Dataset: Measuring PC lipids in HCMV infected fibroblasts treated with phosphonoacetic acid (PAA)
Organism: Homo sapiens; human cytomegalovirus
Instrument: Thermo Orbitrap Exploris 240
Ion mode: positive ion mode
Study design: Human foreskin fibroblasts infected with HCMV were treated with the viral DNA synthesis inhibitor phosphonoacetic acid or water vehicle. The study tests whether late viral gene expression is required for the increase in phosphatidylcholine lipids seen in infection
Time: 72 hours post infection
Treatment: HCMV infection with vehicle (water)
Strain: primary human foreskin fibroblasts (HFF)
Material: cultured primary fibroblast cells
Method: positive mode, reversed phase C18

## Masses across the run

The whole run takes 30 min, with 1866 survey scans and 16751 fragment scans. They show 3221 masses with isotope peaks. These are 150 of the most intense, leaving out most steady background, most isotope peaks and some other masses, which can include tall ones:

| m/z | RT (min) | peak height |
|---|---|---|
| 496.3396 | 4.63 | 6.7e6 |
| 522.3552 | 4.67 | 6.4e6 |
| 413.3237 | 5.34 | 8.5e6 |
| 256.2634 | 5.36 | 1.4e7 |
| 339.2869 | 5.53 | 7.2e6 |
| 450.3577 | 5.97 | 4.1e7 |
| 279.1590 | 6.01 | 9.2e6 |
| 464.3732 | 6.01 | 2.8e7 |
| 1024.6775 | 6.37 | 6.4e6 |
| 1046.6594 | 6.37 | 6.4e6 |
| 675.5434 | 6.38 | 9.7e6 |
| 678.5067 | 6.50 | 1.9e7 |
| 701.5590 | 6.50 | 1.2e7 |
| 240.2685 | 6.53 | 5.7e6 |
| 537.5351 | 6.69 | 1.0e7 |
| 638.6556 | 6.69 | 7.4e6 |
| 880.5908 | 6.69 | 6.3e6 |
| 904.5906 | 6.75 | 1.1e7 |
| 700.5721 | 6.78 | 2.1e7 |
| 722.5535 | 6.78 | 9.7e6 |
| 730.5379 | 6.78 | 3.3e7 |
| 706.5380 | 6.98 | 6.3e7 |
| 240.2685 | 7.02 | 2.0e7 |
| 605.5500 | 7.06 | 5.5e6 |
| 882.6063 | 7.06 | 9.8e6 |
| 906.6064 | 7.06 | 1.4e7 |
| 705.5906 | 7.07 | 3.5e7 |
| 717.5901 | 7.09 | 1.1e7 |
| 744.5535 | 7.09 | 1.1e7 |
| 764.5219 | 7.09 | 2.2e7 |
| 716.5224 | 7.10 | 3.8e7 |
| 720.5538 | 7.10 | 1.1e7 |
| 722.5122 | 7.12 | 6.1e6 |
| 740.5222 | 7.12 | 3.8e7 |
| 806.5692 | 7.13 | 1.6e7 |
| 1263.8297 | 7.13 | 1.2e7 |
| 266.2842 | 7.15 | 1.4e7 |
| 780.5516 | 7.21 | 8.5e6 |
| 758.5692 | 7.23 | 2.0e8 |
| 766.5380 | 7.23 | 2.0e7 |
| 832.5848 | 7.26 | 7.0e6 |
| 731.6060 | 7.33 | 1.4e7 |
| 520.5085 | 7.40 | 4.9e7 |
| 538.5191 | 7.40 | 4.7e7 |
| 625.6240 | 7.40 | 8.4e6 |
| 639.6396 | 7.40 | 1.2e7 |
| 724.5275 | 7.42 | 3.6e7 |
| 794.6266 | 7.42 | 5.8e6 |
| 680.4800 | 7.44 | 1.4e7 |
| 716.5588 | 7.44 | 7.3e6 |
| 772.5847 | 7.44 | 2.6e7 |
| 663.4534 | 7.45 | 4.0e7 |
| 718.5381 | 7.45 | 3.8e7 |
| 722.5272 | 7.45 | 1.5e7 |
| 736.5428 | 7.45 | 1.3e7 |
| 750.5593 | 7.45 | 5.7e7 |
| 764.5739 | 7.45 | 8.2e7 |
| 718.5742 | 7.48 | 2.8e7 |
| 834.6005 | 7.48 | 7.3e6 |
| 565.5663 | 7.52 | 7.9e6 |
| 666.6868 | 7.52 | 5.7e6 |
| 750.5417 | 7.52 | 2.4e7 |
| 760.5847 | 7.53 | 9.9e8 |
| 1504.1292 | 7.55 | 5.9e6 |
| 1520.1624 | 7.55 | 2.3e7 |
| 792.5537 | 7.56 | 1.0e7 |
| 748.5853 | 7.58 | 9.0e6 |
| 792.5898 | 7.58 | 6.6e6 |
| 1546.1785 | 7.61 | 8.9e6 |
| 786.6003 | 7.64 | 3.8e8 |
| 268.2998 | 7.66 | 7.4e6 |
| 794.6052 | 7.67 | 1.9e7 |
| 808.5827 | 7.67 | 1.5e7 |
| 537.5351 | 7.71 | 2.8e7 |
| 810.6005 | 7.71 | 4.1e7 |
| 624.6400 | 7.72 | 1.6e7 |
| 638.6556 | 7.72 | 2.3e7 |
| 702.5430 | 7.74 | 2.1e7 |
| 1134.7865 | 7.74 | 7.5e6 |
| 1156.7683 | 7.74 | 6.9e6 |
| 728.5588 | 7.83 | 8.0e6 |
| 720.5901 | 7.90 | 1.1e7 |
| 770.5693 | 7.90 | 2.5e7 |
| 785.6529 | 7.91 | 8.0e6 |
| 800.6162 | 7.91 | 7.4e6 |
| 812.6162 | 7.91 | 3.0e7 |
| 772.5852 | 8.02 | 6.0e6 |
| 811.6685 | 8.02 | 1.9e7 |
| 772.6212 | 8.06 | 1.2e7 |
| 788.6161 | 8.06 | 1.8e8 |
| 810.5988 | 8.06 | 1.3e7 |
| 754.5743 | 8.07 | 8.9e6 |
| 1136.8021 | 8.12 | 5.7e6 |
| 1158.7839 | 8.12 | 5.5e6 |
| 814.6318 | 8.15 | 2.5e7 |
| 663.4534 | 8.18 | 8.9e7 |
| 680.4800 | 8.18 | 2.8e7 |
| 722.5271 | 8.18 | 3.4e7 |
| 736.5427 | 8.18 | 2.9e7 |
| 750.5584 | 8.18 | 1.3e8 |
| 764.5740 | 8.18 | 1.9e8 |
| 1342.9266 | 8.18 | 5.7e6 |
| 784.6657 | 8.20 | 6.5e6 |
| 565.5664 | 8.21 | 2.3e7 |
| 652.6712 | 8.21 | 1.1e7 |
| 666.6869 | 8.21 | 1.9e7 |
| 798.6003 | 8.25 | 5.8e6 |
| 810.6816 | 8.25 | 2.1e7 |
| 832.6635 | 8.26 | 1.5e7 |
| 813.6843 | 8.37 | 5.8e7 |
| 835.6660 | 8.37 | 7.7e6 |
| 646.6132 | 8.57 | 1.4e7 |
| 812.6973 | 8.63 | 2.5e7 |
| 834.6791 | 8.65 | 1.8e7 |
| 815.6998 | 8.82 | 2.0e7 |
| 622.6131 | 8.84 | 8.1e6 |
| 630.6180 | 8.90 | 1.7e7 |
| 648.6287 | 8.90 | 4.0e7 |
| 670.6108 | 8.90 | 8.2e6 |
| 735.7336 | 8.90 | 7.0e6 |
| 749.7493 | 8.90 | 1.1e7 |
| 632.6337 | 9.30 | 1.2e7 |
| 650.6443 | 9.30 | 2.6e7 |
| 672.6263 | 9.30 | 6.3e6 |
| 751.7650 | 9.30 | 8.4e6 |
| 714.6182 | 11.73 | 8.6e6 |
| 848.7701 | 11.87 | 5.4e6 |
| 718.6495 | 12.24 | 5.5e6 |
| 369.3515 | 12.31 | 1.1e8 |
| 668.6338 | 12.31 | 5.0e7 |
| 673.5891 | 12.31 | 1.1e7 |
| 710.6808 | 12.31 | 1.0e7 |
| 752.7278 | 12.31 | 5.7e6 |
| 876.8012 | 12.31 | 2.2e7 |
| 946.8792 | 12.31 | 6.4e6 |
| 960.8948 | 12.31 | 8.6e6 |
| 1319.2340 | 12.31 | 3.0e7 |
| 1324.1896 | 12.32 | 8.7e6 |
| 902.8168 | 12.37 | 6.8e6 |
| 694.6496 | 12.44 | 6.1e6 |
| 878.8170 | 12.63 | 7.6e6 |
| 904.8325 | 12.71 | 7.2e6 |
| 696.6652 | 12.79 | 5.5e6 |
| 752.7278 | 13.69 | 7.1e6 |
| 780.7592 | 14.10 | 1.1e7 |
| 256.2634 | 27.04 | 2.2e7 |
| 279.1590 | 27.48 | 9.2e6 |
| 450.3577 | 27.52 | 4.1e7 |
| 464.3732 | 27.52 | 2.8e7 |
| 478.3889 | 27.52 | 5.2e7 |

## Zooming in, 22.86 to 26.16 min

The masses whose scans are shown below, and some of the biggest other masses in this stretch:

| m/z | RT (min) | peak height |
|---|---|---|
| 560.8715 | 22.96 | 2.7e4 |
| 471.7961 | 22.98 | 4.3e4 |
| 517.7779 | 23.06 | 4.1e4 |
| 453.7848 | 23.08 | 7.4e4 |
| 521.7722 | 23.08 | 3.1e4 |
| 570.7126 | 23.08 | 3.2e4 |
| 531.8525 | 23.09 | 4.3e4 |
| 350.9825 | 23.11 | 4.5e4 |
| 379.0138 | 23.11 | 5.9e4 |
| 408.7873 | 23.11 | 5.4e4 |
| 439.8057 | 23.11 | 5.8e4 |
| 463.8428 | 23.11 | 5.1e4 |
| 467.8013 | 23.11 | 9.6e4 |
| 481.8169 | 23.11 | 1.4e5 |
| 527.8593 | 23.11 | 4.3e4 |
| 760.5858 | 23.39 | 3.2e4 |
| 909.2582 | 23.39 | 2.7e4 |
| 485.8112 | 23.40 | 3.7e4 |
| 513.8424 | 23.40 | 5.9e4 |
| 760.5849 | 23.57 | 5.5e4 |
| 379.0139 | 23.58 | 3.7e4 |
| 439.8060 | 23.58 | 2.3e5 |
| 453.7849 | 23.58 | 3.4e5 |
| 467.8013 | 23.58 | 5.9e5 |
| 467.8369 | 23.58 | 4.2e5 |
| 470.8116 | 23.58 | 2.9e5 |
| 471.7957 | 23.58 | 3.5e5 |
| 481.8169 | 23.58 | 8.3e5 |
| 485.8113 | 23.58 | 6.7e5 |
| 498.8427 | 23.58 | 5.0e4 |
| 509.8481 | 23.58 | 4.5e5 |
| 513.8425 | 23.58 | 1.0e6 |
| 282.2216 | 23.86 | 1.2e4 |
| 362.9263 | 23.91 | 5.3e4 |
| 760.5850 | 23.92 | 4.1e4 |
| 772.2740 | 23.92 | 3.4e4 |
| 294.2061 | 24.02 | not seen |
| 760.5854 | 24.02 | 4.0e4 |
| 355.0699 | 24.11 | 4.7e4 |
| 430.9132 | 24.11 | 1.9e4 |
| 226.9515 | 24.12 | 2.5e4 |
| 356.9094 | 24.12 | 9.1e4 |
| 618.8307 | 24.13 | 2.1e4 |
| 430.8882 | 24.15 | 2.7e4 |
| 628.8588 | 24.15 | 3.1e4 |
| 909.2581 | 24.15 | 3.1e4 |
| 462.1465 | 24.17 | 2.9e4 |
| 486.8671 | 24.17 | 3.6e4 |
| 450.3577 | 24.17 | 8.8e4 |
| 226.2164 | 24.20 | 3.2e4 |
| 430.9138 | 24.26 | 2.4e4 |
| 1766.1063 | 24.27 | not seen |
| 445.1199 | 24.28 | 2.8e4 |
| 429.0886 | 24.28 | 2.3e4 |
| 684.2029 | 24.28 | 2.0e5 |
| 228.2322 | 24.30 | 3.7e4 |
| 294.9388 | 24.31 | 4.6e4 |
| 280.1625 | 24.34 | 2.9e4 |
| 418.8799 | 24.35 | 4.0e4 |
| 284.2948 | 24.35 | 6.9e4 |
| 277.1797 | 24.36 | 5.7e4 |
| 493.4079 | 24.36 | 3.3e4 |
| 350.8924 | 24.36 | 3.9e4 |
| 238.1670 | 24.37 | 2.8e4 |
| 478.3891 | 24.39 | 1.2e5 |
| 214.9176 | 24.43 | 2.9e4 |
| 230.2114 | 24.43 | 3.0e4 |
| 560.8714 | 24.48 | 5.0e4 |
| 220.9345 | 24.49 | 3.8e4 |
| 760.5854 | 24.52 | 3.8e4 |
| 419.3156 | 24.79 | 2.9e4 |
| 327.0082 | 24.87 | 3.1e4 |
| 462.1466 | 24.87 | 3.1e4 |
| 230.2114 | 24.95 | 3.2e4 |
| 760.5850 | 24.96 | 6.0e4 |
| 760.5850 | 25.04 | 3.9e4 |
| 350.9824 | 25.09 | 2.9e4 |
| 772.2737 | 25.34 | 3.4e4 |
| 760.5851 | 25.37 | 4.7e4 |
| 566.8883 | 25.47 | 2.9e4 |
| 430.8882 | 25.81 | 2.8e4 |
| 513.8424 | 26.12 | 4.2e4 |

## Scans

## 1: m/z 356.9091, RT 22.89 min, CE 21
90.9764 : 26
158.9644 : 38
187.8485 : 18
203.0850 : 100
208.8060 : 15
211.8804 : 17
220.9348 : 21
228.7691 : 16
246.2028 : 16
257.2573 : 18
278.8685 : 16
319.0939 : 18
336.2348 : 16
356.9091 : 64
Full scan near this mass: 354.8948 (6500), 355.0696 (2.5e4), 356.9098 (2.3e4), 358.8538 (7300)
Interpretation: Likely inorganic or metal-containing ion.

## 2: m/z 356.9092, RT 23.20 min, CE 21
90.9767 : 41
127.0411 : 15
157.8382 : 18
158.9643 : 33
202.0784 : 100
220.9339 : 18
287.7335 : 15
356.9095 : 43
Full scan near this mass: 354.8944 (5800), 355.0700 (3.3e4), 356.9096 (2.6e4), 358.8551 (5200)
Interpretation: Likely inorganic or metal-containing ion.

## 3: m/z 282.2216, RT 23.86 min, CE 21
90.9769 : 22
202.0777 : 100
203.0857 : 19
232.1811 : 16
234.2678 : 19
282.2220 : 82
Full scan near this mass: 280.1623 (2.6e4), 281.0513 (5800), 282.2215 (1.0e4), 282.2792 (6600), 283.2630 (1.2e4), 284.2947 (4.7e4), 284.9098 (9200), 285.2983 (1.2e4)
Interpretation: Best ion formula, uncertain: C20H28N+. Much of the strong signal is not assigned to this ion.

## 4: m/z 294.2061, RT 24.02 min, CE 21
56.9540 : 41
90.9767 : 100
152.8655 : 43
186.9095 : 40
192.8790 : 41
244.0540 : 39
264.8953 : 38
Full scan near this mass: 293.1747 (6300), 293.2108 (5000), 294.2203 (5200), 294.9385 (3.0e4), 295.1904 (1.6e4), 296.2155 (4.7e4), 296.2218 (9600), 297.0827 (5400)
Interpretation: Best ion formula, uncertain: C17H28NO3+. Another ion of the same compound would help confirm this. Much of the strong signal is not assigned to this ion.

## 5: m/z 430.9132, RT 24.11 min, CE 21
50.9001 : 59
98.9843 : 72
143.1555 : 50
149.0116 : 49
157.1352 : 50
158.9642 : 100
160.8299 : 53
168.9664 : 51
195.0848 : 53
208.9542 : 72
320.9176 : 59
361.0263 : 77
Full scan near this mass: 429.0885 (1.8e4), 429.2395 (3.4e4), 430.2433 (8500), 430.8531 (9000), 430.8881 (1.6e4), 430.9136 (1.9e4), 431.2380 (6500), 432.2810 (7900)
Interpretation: Likely salt cluster ion. The spectrum may be mixed.

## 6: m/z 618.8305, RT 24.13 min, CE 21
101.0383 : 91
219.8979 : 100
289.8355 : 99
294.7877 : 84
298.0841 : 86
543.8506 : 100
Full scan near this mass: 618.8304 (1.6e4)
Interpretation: Likely inorganic or metal-containing ion.

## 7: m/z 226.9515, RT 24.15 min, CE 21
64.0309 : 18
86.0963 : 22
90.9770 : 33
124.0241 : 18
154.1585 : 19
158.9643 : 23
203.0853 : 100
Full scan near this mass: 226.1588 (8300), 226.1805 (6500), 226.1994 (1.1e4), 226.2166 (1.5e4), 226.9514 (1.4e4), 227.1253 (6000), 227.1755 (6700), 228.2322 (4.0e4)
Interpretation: Unknown.

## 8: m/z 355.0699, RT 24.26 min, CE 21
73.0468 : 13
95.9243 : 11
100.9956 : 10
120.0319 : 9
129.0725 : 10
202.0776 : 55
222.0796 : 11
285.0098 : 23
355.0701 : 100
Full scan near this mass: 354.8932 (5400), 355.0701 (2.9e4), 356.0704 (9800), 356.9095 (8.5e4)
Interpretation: Likely siloxane background ion. A better scan would help confirm this.

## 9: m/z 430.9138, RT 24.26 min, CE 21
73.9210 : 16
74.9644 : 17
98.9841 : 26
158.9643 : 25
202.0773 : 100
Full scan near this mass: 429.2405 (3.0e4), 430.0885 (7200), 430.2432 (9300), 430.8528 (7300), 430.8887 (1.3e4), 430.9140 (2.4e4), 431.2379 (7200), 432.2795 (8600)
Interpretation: Likely salt cluster ion. The spectrum may be mixed.

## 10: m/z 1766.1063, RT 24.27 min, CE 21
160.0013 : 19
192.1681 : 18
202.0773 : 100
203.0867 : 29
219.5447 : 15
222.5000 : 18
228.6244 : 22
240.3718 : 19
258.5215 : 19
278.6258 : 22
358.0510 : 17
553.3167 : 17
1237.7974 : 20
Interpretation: Best ion formula, uncertain: C102H157O24+. Much of the strong signal is not assigned to this ion.

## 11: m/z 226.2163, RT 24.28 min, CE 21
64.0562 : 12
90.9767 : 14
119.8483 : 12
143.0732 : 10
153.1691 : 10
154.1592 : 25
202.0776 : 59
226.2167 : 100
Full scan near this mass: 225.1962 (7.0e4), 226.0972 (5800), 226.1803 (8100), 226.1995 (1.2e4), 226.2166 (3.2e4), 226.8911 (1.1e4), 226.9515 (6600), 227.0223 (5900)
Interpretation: Best ion formula, uncertain: C14H28NO+. A better scan would help confirm this. The spectrum may be mixed.

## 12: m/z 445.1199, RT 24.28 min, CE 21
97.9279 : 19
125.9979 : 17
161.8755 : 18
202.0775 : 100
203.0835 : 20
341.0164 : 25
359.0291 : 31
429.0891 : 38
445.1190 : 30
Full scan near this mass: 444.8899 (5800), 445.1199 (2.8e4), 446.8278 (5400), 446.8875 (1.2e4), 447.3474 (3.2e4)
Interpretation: Likely siloxane background ion. A better scan would help confirm this.

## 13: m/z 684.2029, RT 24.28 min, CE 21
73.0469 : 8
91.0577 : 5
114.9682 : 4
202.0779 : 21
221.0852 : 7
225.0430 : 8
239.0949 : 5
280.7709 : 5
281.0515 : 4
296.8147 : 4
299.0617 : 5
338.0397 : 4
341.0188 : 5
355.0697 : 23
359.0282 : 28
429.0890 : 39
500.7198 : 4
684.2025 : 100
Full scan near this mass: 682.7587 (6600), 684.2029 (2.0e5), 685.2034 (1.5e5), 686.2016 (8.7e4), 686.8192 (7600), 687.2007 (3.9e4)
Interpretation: Likely siloxane background ion.

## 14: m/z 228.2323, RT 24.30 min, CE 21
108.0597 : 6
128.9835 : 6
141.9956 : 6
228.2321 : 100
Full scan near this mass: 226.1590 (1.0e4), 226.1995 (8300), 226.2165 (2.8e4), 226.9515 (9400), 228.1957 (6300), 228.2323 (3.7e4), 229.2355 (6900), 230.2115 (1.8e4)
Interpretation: Best ion formula, uncertain: C14H30NO+. A better scan would help confirm this.

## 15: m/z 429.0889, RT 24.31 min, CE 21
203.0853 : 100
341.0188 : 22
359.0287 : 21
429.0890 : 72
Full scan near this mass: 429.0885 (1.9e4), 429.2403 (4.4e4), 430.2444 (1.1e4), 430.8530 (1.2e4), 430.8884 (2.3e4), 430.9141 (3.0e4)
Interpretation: Likely siloxane background ion. The spectrum may be mixed.

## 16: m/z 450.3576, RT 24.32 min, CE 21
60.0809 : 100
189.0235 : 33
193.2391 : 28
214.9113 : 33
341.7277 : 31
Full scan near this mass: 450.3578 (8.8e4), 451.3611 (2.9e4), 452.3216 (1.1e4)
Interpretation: Best ion formula, uncertain: C27H48NO4+. Much of the strong signal is not assigned to this ion.

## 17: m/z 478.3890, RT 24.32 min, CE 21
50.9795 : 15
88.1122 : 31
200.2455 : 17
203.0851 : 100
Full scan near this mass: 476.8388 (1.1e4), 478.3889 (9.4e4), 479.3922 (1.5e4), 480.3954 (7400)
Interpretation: Best ion formula, uncertain: C29H52NO4+.

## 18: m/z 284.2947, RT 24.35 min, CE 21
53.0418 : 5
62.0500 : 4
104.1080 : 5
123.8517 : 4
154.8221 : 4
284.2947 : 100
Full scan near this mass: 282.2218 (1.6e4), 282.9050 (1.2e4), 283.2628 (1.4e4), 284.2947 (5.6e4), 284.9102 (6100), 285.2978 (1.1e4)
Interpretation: Best ion formula, uncertain: C18H38NO+.

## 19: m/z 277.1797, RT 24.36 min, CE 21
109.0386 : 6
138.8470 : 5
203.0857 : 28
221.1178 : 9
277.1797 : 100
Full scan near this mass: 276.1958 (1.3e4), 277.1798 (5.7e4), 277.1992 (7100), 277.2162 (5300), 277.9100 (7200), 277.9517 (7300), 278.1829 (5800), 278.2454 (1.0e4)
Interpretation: Best ion formula, uncertain: C17H25O3+. A better scan would help confirm this.

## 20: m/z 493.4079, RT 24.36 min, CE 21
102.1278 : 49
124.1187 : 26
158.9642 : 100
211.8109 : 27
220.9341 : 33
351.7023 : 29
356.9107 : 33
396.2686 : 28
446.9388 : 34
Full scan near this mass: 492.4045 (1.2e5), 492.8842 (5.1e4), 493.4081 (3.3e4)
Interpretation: Best ion formula, uncertain: C30H54NO4+. The selected precursor is its M+1 isotope peak. The spectrum may be mixed.

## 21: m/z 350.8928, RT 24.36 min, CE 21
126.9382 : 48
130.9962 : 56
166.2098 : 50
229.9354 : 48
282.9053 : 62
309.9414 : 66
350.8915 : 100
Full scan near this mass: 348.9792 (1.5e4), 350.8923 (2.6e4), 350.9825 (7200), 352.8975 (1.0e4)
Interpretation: Likely inorganic or metal-containing ion.

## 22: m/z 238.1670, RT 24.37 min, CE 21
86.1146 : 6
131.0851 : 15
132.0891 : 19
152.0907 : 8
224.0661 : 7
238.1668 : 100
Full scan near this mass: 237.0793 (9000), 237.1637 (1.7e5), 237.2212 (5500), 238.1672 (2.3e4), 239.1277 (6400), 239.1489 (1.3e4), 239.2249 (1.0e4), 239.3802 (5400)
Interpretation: Ion formula C18H21+; adduct and structure open. The selected precursor is its M+1 isotope peak.

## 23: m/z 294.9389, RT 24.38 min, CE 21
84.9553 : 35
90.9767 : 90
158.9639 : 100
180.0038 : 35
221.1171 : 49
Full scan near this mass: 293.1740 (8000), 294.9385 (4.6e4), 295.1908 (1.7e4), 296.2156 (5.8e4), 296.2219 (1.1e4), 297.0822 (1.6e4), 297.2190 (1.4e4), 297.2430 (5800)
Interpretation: Likely salt cluster ion.

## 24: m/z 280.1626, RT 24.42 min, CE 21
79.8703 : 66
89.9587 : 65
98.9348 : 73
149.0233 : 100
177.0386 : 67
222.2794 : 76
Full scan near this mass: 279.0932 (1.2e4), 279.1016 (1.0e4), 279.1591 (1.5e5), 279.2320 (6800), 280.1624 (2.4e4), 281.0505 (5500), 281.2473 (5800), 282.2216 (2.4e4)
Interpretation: Ion formula C16H23O4+; adduct and structure open. The selected precursor is its M+1 isotope peak.

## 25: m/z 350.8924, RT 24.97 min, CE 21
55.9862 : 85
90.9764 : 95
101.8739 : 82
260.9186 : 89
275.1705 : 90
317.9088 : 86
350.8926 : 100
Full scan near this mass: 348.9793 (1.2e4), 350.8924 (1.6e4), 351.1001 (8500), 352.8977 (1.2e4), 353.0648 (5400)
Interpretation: Likely inorganic or metal-containing ion.

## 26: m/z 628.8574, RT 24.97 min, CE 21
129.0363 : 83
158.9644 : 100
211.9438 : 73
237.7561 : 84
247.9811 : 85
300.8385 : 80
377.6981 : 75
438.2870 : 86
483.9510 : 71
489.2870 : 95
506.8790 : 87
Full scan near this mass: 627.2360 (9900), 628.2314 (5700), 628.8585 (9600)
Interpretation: Likely inorganic or metal-containing ion.

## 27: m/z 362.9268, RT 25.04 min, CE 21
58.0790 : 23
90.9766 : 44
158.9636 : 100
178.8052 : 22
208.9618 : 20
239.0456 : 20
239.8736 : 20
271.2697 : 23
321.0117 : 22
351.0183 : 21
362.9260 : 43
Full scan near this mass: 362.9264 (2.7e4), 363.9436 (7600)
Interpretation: Likely salt cluster ion. A better scan would help confirm this.

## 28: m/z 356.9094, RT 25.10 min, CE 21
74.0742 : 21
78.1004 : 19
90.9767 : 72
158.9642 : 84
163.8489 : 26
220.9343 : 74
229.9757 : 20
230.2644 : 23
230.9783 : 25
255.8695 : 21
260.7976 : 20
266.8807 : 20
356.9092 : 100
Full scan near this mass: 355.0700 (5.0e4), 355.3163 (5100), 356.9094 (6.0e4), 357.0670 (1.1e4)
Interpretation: Likely inorganic or metal-containing ion.

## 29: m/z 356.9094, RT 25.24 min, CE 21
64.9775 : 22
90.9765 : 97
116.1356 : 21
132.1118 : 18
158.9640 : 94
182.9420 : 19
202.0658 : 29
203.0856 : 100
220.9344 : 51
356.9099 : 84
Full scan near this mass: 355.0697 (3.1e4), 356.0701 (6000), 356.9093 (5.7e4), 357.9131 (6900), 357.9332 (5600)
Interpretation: Likely inorganic or metal-containing ion.

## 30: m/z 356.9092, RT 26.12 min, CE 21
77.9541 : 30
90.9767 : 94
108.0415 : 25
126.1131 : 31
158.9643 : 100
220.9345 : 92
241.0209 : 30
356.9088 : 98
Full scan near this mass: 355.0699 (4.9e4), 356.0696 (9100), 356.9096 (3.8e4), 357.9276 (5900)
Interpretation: Likely inorganic or metal-containing ion.

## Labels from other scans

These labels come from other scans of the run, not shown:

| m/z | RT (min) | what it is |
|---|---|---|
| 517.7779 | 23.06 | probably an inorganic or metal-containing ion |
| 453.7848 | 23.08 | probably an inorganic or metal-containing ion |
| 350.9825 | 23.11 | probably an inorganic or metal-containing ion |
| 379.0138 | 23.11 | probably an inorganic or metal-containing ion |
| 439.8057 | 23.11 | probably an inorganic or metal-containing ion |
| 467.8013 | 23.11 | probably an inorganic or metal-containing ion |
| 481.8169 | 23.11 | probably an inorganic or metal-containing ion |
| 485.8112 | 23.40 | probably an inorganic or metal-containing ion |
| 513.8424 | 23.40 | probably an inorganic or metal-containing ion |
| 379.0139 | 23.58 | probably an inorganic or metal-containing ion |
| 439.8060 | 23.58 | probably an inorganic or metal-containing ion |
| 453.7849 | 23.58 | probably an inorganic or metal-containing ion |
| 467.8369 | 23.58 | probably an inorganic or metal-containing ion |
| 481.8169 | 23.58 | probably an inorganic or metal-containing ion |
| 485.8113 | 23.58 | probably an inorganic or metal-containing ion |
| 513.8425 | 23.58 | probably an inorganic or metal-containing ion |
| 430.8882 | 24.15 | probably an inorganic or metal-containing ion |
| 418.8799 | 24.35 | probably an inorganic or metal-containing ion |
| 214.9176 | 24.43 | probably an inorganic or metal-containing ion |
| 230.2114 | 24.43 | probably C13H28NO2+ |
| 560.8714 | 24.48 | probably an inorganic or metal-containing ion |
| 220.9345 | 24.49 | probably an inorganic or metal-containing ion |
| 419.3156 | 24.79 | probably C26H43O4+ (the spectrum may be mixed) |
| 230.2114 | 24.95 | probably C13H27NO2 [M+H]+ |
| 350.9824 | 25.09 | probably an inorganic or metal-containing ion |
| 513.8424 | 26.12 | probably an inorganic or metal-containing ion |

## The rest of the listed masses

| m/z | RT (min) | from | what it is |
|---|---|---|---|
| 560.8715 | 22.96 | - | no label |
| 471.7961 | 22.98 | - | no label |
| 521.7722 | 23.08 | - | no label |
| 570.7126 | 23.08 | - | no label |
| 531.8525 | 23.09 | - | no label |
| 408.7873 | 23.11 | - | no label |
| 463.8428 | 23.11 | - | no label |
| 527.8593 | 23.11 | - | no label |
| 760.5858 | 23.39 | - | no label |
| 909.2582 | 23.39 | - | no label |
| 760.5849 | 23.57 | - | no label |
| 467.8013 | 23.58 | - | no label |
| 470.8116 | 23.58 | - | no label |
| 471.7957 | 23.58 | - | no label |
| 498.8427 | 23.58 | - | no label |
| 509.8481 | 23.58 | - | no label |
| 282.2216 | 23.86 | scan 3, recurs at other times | tentatively C20H28N+ (the spectrum may be mixed) (perhaps background, or a peak's tail) |
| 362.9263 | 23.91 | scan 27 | probably a salt cluster ion |
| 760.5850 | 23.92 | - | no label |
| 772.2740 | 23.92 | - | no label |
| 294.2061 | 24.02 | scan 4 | tentatively C17H28NO3+ (the spectrum may be mixed) (not in the survey scan, so doubtful) |
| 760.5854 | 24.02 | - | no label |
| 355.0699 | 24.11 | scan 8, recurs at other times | probably a siloxane background ion (perhaps background, or a peak's tail) |
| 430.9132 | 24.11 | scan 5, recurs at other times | probably a salt cluster ion (perhaps background, or a peak's tail) |
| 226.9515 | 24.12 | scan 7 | no label |
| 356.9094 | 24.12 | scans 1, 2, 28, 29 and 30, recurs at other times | probably an inorganic or metal-containing ion (perhaps background, or a peak's tail) |
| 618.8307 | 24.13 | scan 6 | probably an inorganic or metal-containing ion |
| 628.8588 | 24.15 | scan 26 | probably an inorganic or metal-containing ion |
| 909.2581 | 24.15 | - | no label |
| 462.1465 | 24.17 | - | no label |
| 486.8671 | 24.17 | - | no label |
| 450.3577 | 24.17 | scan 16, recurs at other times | tentatively C27H48NO4+ (the spectrum may be mixed) (perhaps background, or a peak's tail) |
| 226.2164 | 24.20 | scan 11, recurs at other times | tentatively C14H28NO+ (the spectrum may be mixed) (perhaps background, or a peak's tail) |
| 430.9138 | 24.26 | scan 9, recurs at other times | probably a salt cluster ion (perhaps background, or a peak's tail) |
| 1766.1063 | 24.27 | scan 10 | tentatively C102H157O24+ (the spectrum may be mixed) (not in the survey scan, so doubtful) |
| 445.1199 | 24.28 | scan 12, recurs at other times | probably a siloxane background ion (perhaps background, or a peak's tail) |
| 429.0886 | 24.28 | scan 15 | probably a siloxane background ion |
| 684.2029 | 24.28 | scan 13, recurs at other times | probably a siloxane background ion (perhaps background, or a peak's tail) |
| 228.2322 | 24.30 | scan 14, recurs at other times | tentatively C14H30NO+ (perhaps background, or a peak's tail) |
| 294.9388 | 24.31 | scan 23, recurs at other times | probably a salt cluster ion (perhaps background, or a peak's tail) |
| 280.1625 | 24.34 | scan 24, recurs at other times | perhaps an isotope peak of C16H23O4+ (perhaps background, or a peak's tail) |
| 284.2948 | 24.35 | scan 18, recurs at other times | tentatively C18H38NO+ (perhaps background, or a peak's tail) |
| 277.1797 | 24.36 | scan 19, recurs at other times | tentatively C17H25O3+ (perhaps background, or a peak's tail) |
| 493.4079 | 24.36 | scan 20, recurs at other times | perhaps an isotope peak of C30H54NO4+ (perhaps background, or a peak's tail) |
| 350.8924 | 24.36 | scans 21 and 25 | probably an inorganic or metal-containing ion |
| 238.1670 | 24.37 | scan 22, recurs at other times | perhaps an isotope peak of C18H21+ (perhaps background, or a peak's tail) |
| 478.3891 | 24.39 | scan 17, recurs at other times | tentatively C29H52NO4+ (perhaps background, or a peak's tail) |
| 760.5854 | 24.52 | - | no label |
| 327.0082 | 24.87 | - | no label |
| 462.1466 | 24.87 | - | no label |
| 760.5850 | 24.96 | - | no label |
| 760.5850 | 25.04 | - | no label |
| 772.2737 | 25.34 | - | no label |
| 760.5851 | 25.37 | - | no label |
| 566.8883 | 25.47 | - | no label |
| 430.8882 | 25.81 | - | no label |